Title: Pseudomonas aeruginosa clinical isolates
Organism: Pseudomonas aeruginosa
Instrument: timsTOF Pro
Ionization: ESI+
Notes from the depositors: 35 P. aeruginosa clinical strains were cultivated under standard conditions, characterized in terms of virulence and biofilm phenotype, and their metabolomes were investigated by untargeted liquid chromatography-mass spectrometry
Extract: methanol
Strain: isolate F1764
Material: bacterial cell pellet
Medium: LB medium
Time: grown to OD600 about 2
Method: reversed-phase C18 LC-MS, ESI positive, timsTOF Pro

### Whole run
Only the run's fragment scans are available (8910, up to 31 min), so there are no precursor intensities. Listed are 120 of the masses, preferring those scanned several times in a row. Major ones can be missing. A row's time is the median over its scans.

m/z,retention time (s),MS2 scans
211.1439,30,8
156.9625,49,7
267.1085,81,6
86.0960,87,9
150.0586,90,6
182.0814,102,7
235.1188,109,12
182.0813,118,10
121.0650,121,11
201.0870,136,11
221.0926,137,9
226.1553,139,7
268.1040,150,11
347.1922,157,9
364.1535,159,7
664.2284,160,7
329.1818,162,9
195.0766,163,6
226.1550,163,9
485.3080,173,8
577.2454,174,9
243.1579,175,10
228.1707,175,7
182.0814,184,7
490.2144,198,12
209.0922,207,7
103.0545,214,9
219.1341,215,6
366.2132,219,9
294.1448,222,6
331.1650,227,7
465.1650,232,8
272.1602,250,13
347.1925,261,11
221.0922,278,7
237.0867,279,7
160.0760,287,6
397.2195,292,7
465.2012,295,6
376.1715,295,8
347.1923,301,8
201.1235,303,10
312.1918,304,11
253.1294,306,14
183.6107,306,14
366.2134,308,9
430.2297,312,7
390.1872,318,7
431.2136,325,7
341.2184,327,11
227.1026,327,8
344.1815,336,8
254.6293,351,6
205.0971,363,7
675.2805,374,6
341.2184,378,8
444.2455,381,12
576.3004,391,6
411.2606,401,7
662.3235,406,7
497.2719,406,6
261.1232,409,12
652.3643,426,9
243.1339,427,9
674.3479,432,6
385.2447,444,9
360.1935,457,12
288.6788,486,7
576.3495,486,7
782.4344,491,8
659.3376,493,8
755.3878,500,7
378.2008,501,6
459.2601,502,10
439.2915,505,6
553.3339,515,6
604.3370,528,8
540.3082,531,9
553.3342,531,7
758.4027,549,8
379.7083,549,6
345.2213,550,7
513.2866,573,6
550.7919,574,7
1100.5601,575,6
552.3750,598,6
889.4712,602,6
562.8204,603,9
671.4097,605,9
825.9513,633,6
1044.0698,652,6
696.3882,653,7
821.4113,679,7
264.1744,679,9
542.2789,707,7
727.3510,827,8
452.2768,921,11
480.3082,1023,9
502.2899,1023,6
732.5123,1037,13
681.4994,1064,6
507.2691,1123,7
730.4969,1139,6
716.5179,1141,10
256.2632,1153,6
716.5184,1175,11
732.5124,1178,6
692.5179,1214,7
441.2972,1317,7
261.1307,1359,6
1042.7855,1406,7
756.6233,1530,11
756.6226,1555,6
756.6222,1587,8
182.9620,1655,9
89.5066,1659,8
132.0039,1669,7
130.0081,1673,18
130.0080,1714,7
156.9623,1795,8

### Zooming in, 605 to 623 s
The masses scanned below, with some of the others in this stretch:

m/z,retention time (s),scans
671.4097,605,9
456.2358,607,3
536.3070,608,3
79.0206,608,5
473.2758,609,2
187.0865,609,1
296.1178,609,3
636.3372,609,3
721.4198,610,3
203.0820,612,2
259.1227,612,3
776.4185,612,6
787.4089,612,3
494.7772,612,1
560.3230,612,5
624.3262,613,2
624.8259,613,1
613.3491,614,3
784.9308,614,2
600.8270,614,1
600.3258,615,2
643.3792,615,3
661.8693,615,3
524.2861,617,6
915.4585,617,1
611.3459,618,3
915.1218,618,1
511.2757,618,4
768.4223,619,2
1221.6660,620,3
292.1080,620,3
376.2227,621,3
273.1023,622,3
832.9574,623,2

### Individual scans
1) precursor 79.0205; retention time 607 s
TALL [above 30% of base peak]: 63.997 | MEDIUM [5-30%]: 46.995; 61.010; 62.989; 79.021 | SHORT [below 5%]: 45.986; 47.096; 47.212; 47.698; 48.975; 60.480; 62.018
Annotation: Likely Dimethyl sulfoxide, C[S+](C)[O-] (C2H6OS, [M+H]+). Confidence 0.78.
Annotated peaks:
  m/z 79.021 precursor
  m/z 62.989 CH3OS+ (loss of CH4)
  m/z 61.010 C2H5S+ (loss of H2O)
  m/z 46.995 CH3S+ (loss of CH4O)
Chance of each structure for C2H6OS [M+H]+:
  Dimethyl sulfoxide, C[S+](C)[O-] 78%
  something else 22%

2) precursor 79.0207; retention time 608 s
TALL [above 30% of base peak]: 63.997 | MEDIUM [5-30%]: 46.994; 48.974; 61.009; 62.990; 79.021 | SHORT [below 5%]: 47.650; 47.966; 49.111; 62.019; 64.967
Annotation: Likely Dimethyl sulfoxide, C[S+](C)[O-] (C2H6OS, [M+H]+). Confidence 0.78.
Annotated peaks:
  m/z 79.021 precursor
  m/z 62.990 CH3OS+ (loss of CH4)
  m/z 48.974 HOS+ (loss of C2H6)
  m/z 46.994 CH3S+ (loss of CH4O)
Chance of each structure for C2H6OS [M+H]+:
  Dimethyl sulfoxide, C[S+](C)[O-] 78%
  something else 22%

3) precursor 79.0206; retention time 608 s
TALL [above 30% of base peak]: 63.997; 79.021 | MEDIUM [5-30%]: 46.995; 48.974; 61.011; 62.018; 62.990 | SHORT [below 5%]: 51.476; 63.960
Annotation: Likely Dimethyl sulfoxide, C[S+](C)[O-] (C2H6OS, [M+H]+). Confidence 0.78.
Annotated peaks:
  m/z 79.021 precursor
  m/z 62.990 CH3OS+ (loss of CH4)
  m/z 61.011 C2H5S+ (loss of H2O)
  m/z 48.974 HOS+ (loss of C2H6)
  m/z 46.995 CH3S+ (loss of CH4O)
Chance of each structure for C2H6OS [M+H]+:
  Dimethyl sulfoxide, C[S+](C)[O-] 78%
  something else 22%

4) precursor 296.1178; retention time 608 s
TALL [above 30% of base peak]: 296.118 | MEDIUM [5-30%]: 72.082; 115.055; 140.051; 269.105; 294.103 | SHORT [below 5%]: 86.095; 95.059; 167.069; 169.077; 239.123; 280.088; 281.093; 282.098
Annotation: Tentative composition C20H14N3+.

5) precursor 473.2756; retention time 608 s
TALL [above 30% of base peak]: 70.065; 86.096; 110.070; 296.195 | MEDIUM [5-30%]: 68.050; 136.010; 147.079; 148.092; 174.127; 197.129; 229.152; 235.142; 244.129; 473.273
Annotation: Tentative composition C25H37N4O5+. This scan alone may not settle the call. Confidence 0.59.
Annotated peaks:
  m/z 473.273 precursor
  m/z 296.195 C15H26N3O3+
  m/z 244.129 C10H18N3O4+
  m/z 197.129 C10H17N2O2+
  m/z 147.079 C8H9N3+•
  m/z 86.096 C5H12N+
  m/z 70.065 C4H8N+
  m/z 68.050 C4H6N+

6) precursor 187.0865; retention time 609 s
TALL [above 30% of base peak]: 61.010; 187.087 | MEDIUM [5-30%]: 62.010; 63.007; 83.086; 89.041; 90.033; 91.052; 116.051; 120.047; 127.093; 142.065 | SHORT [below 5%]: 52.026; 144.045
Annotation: Ion formula C11H11N2O+; adduct and structure open. This scan alone may not settle the call.

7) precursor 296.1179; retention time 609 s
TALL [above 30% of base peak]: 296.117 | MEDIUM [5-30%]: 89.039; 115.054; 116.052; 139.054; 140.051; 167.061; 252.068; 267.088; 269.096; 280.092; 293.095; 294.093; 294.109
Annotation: Tentative composition C20H14N3+.

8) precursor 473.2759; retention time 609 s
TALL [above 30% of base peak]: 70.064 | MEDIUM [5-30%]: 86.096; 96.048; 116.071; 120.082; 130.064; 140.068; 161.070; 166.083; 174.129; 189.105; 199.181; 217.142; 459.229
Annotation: Tentative composition C25H37N4O5+. Confidence 0.58.
Annotated peaks:
  m/z 199.181 C11H23N2O+
  m/z 166.083 C4H12N3O4+
  m/z 130.064 C9H8N+
  m/z 120.082 C8H10N+
  m/z 116.071 C5H10NO2+
  m/z 86.096 C5H12N+
  m/z 70.064 C4H8N+
Chance of each structure for C25H36N4O5 [M+H]+:
  Ile-Phe-Pro-Pro, CCC(C)C(N)C(=O)NC(Cc1ccccc1)C(=O)N1CCCC1C(=O)N1CCCC1C(=O)O 29%
  something else 71%

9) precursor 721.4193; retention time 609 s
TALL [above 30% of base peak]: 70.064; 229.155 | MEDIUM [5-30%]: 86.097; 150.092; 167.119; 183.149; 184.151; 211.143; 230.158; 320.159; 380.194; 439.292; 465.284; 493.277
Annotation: By mass alone: 150.092 C9H12NO+, 86.097 C5H12N+, 70.064 C4H8N+. Commonly read as 70.064 (proline immonium), though other structures fit.

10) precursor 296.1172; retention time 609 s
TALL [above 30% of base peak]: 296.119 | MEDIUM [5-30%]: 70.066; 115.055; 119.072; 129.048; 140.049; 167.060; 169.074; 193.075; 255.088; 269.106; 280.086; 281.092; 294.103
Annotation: Ion formula C20H14N3+; adduct and structure open.

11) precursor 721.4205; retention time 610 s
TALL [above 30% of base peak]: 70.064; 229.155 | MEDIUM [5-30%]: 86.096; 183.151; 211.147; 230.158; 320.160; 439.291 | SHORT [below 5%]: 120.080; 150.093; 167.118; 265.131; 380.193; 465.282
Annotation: By mass alone: 86.096 C5H12N+, 70.064 C4H8N+. Commonly read as 70.064 (proline immonium), though other structures fit.

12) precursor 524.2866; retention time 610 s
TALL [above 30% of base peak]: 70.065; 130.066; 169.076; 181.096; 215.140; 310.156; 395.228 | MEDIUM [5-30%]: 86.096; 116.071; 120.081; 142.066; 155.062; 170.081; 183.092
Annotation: By mass alone: 142.066 C10H8N+, 130.066 C9H8N+, 120.081 C8H10N+, 116.071 C5H10NO2+, 86.096 C5H12N+, 70.065 C4H8N+. Commonly read as 130.066 (indole methylene), 120.081 (phenylalanine immonium), 86.096 (leucine or isoleucine immonium), though other structures fit.

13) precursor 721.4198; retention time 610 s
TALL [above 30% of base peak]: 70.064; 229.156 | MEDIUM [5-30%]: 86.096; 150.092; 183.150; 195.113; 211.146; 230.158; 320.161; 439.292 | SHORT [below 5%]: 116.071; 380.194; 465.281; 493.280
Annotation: By mass alone: 86.096 C5H12N+, 70.064 C4H8N+. Commonly read as 70.064 (proline immonium), though other structures fit.

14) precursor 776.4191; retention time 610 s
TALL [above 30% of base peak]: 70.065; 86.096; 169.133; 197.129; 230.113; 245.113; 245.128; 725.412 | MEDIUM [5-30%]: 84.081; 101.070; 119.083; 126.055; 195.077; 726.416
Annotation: By mass alone: 126.055 C6H8NO2+, 101.070 C4H9N2O+, 86.096 C5H12N+, 84.081 C5H10N+, 70.065 C4H8N+. Commonly read as 86.096 (leucine or isoleucine immonium), 70.065 (proline immonium), though other structures fit.

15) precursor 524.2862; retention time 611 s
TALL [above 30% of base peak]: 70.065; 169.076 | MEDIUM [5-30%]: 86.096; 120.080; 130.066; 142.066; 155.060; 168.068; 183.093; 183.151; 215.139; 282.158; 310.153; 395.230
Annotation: By mass alone: 142.066 C10H8N+, 130.066 C9H8N+, 120.080 C8H10N+, 86.096 C5H12N+, 70.065 C4H8N+. Commonly read as 130.066 (indole methylene), 86.096 (leucine or isoleucine immonium), 70.065 (proline immonium), though other structures fit.

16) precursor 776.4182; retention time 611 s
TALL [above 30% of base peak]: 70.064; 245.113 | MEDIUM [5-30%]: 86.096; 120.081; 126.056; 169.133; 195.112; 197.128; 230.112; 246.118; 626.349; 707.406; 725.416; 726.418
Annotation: Tentative composition C37H58N7O11+. Confidence 0.56.
Annotated peaks:
  m/z 230.112 C7H14N6O3+•
  m/z 197.128 C10H17N2O2+
  m/z 195.112 C10H15N2O2+
  m/z 169.133 C9H17N2O+
  m/z 126.056 C6H8NO2+
  m/z 120.081 C8H10N+
  m/z 86.096 C5H12N+
  m/z 70.064 C4H8N+

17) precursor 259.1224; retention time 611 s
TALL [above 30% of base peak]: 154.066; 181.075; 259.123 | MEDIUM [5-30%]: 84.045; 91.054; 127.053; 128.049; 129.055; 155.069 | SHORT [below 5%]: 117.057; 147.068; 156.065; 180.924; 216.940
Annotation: Ion C18H15N2+, likely [M+H]+ of C18H14N2; structure open. Confidence 0.85.
Annotated peaks:
  m/z 259.123 precursor
  m/z 181.075 C12H9N2+ (loss of C6H6)
  m/z 154.066 C11H8N+
  m/z 128.049 C9H6N+
  m/z 91.054 C7H7+
Chance of each structure for C18H14N2 [M+H]+:
  Marinoquinoline C, c1ccc(Cc2nc3ccccc3c3cc[nH]c23)cc1 14%
  3-benzylpyrazino[1,2-a]indole, c1ccc(Cc2cn3c(cn2)cc2ccccc23)cc1 11%
  something else 75%

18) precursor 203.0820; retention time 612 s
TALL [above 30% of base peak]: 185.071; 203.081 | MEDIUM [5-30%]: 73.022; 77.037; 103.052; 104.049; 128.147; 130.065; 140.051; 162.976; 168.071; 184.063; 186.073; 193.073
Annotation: Tentatively Vasicinone, O=c1c2ccccc2nc2n1CCC2O (C11H10N2O2, [M+H]+). Confidence 0.61. Class: Diazanaphthalenes.
Annotated peaks:
  m/z 203.081 precursor
  m/z 185.071 C11H9N2O+ (loss of H2O)
  m/z 130.065 C9H8N+ (loss of C2H3NO2)
  m/z 104.049 C7H6N+ (loss of C4H5NO2)
Chance of each structure for C11H10N2O2 [M+H]+:
  Vasicinone, O=c1c2ccccc2nc2n1CCC2O 61%
  something else 39%

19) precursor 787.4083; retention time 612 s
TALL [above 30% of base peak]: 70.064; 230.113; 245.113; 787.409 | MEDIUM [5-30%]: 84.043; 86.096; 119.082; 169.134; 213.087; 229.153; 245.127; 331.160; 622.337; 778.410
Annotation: By mass alone: 169.134 C9H17N2O+, 86.096 C5H12N+, 70.064 C4H8N+. Commonly read as 86.096 (leucine or isoleucine immonium), 70.064 (proline immonium), though other structures fit.

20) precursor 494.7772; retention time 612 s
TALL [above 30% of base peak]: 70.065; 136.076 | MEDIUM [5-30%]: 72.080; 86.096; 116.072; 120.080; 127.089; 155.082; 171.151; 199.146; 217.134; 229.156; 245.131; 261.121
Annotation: By mass alone: 120.080 C8H10N+, 116.072 C5H10NO2+, 86.096 C5H12N+, 72.080 C4H10N+, 70.065 C4H8N+. Commonly read as 120.080 (phenylalanine immonium), 70.065 (proline immonium), though other structures fit.

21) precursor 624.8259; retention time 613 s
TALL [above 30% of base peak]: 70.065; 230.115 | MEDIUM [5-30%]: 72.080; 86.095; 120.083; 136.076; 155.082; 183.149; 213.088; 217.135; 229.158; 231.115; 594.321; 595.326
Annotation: By mass alone: 136.076 C8H10NO+, 72.080 C4H10N+, 70.065 C4H8N+. Commonly read as 136.076 (tyrosine immonium), 70.065 (proline immonium), though other structures fit.

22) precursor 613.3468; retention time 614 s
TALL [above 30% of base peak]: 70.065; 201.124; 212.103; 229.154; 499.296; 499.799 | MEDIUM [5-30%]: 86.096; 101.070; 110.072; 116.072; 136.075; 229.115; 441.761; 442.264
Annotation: By mass alone: 101.070 C4H9N2O+, 86.096 C5H12N+, 70.065 C4H8N+. Commonly read as 86.096 (leucine or isoleucine immonium), 70.065 (proline immonium), though other structures fit.

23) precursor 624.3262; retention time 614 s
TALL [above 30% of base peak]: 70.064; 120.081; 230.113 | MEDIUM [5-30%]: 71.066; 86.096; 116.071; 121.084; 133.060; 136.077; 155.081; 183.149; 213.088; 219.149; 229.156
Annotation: By mass alone: 120.081 C8H10N+, 116.071 C5H10NO2+, 86.096 C5H12N+, 70.064 C4H8N+. Commonly read as 120.081 (phenylalanine immonium), 70.064 (proline immonium), though other structures fit.

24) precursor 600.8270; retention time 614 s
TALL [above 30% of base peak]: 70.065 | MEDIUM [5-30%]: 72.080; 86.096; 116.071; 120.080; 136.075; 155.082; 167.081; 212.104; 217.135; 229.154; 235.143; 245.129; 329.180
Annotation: By mass alone: 120.080 C8H10N+, 116.071 C5H10NO2+, 86.096 C5H12N+, 72.080 C4H10N+, 70.065 C4H8N+. Commonly read as 86.096 (leucine or isoleucine immonium), 70.065 (proline immonium), though other structures fit.

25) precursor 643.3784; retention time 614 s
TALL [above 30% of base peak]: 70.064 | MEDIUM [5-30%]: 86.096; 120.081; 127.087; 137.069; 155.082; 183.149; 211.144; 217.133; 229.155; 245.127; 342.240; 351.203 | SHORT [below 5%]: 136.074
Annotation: [M+H]+ of C33H50N6O7; a weak lead is CCC(C)C(NC(=O)C1CCCN1C(=O)C(Cc1ccccc1)NC(=O)C1CCCN1C(=O)CN)C(=O)NC(CC(C)C)C(=O)O or something close to it. Confidence 0.50. Class: Polypeptides.
Annotated peaks:
  m/z 351.203 C17H27N4O4+
  m/z 229.155 C11H21N2O3+
  m/z 217.133 C13H17N2O+
  m/z 211.144 C11H19N2O2+
  m/z 183.149 C10H19N2O+
  m/z 155.082 C7H11N2O2+
  m/z 127.087 C6H11N2O+
  m/z 120.081 C8H10N+
  m/z 86.096 C5H12N+
  m/z 70.064 C4H8N+
Chance of each structure for C33H50N6O7 [M+H]+:
  CCC(C)C(NC(=O)C1CCCN1C(=O)C(Cc1ccccc1)NC(=O)C1CCCN1C(=O)CN)C(=O)NC(CC(C)C)C(=O)O 18%
  CCC(C)C(NC(=O)C(NC(=O)C1CCCN1C(=O)C(Cc1ccccc1)NC(=O)C1CCCN1C(=O)CN)C(C)CC)C(=O)O 12%
  something else 70%

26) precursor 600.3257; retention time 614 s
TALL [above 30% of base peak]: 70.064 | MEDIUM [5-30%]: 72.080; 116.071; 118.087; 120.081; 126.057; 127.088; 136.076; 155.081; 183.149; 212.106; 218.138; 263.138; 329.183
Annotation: By mass alone: 136.076 C8H10NO+, 120.081 C8H10N+, 116.071 C5H10NO2+, 70.064 C4H8N+. Commonly read as 136.076 (tyrosine immonium), 70.064 (proline immonium), though other structures fit.

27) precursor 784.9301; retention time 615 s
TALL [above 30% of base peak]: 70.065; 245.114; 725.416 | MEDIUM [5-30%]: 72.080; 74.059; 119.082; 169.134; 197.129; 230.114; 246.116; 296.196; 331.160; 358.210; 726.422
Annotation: By mass alone: 169.134 C9H17N2O+, 119.082 C4H11N2O2+, 72.080 C4H10N+, 70.065 C4H8N+. Commonly read as 70.065 (proline immonium), though other structures fit.

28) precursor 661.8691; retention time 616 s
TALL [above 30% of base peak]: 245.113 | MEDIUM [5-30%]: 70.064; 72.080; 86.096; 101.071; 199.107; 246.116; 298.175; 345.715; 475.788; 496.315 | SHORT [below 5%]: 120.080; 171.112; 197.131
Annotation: By mass alone: 101.071 C4H9N2O+, 86.096 C5H12N+, 72.080 C4H10N+, 70.064 C4H8N+. Commonly read as 70.064 (proline immonium), though other structures fit.

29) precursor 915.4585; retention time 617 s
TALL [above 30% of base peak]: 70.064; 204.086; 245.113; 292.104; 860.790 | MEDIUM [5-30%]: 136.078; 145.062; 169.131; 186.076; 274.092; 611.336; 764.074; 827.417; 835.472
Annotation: No annotation.

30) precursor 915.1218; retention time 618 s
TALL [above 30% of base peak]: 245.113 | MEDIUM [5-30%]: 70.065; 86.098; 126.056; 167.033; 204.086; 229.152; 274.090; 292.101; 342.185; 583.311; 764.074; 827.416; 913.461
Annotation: By mass alone: 70.065 C4H8N+. Commonly read as 70.065 (proline immonium), though other structures fit.

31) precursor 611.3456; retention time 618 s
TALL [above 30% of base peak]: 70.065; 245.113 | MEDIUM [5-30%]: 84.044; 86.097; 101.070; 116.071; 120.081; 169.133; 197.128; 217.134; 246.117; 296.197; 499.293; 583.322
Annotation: By mass alone: 120.081 C8H10N+, 116.071 C5H10NO2+, 101.070 C4H9N2O+, 86.097 C5H12N+, 84.044 C4H6NO+, 70.065 C4H8N+. Commonly read as 86.097 (leucine or isoleucine immonium), 70.065 (proline immonium), though other structures fit.

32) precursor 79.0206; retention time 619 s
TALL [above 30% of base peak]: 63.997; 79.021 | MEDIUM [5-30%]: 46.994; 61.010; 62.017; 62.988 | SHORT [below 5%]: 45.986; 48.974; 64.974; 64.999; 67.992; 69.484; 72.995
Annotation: Likely Dimethyl sulfoxide, C[S+](C)[O-] (C2H6OS, [M+H]+). Confidence 0.78.
Annotated peaks:
  m/z 79.021 precursor
  m/z 61.010 C2H5S+ (loss of H2O)
  m/z 46.994 CH3S+ (loss of CH4O)
Chance of each structure for C2H6OS [M+H]+:
  Dimethyl sulfoxide, C[S+](C)[O-] 78%
  something else 22%

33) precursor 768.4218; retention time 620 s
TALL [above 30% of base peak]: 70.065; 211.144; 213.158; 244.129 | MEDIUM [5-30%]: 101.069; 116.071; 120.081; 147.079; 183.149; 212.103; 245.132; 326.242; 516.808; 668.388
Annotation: By mass alone: 120.081 C8H10N+, 116.071 C5H10NO2+, 70.065 C4H8N+. Commonly read as 120.081 (phenylalanine immonium), 70.065 (proline immonium), though other structures fit.

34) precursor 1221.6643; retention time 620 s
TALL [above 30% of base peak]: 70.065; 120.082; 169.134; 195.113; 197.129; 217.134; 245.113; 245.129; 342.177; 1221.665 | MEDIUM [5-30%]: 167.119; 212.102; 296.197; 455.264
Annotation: By mass alone: 169.134 C9H17N2O+, 167.119 C9H15N2O+, 120.082 C8H10N+, 70.065 C4H8N+. Commonly read as 120.082 (phenylalanine immonium), 70.065 (proline immonium), though other structures fit.

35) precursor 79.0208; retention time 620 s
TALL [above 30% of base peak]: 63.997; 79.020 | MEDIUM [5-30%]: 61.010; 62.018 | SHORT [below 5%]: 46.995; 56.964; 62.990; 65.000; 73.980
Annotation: Likely Dimethyl sulfoxide, C[S+](C)[O-] (C2H6OS, [M+H]+). Confidence 0.78.
Annotated peaks:
  m/z 79.020 precursor
  m/z 46.995 CH3S+ (loss of CH4O)
Chance of each structure for C2H6OS [M+H]+:
  Dimethyl sulfoxide, C[S+](C)[O-] 78%
  something else 22%

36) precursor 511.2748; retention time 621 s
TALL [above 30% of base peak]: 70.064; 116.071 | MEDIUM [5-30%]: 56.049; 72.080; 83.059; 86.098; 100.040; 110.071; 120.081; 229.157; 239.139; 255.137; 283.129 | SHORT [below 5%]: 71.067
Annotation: Ion C24H39N4O8+, likely [M+H]+ of C24H38N4O8; structure open. This scan alone may not settle the call. Confidence 0.85.
Annotated peaks:
  m/z 283.129 C13H19N2O5+
  m/z 239.139 C12H19N2O3+
  m/z 120.081 C8H10N+
  m/z 116.071 C5H10NO2+
  m/z 110.071 C5H8N3+
  m/z 100.040 C4H6NO2+
  m/z 72.080 C4H10N+
  m/z 70.064 C4H8N+
  m/z 56.049 C3H6N+

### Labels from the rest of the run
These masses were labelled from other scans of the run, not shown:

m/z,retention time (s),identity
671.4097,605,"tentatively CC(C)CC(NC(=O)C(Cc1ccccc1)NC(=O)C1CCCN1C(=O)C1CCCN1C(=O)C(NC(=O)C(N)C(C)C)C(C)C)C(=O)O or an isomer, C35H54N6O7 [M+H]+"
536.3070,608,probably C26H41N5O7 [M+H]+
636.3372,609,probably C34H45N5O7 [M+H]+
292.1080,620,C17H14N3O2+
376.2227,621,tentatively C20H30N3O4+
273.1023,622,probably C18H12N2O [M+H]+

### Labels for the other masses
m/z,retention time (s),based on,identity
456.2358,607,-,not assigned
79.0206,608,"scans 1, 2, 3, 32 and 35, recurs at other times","likely Dimethyl sulfoxide, C2H6OS [M+H]+, usually a lab contaminant (perhaps background, or a peak's tail)"
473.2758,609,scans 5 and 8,tentatively C25H37N4O5+
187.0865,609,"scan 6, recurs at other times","probably C11H11N2O+ (perhaps background, or a peak's tail)"
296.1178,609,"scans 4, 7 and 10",tentatively C20H14N3+
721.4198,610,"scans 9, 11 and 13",not assigned
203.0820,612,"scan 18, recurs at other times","tentatively Vasicinone, C11H10N2O2 [M+H]+ (perhaps background, or a peak's tail)"
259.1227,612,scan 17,probably C18H14N2 [M+H]+
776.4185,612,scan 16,tentatively C37H58N7O11+
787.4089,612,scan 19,not assigned
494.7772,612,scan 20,not assigned
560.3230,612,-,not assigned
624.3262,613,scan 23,not assigned
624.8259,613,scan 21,not assigned
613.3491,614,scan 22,not assigned
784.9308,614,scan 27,not assigned
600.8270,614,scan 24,not assigned
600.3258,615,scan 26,not assigned
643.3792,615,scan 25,"tentatively CCC(C)C(NC(=O)C1CCCN1C(=O)C(Cc1ccccc1)NC(=O)C1CCCN1C(=O)CN)C(=O)NC(CC(C)C)C(=O)O or an isomer, C33H50N6O7 [M+H]+"
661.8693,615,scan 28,not assigned
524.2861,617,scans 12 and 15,not assigned
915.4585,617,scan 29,not assigned
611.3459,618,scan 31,not assigned
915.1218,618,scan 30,not assigned
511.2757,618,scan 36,probably C24H38N4O8 [M+H]+
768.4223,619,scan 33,not assigned
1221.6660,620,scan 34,not assigned
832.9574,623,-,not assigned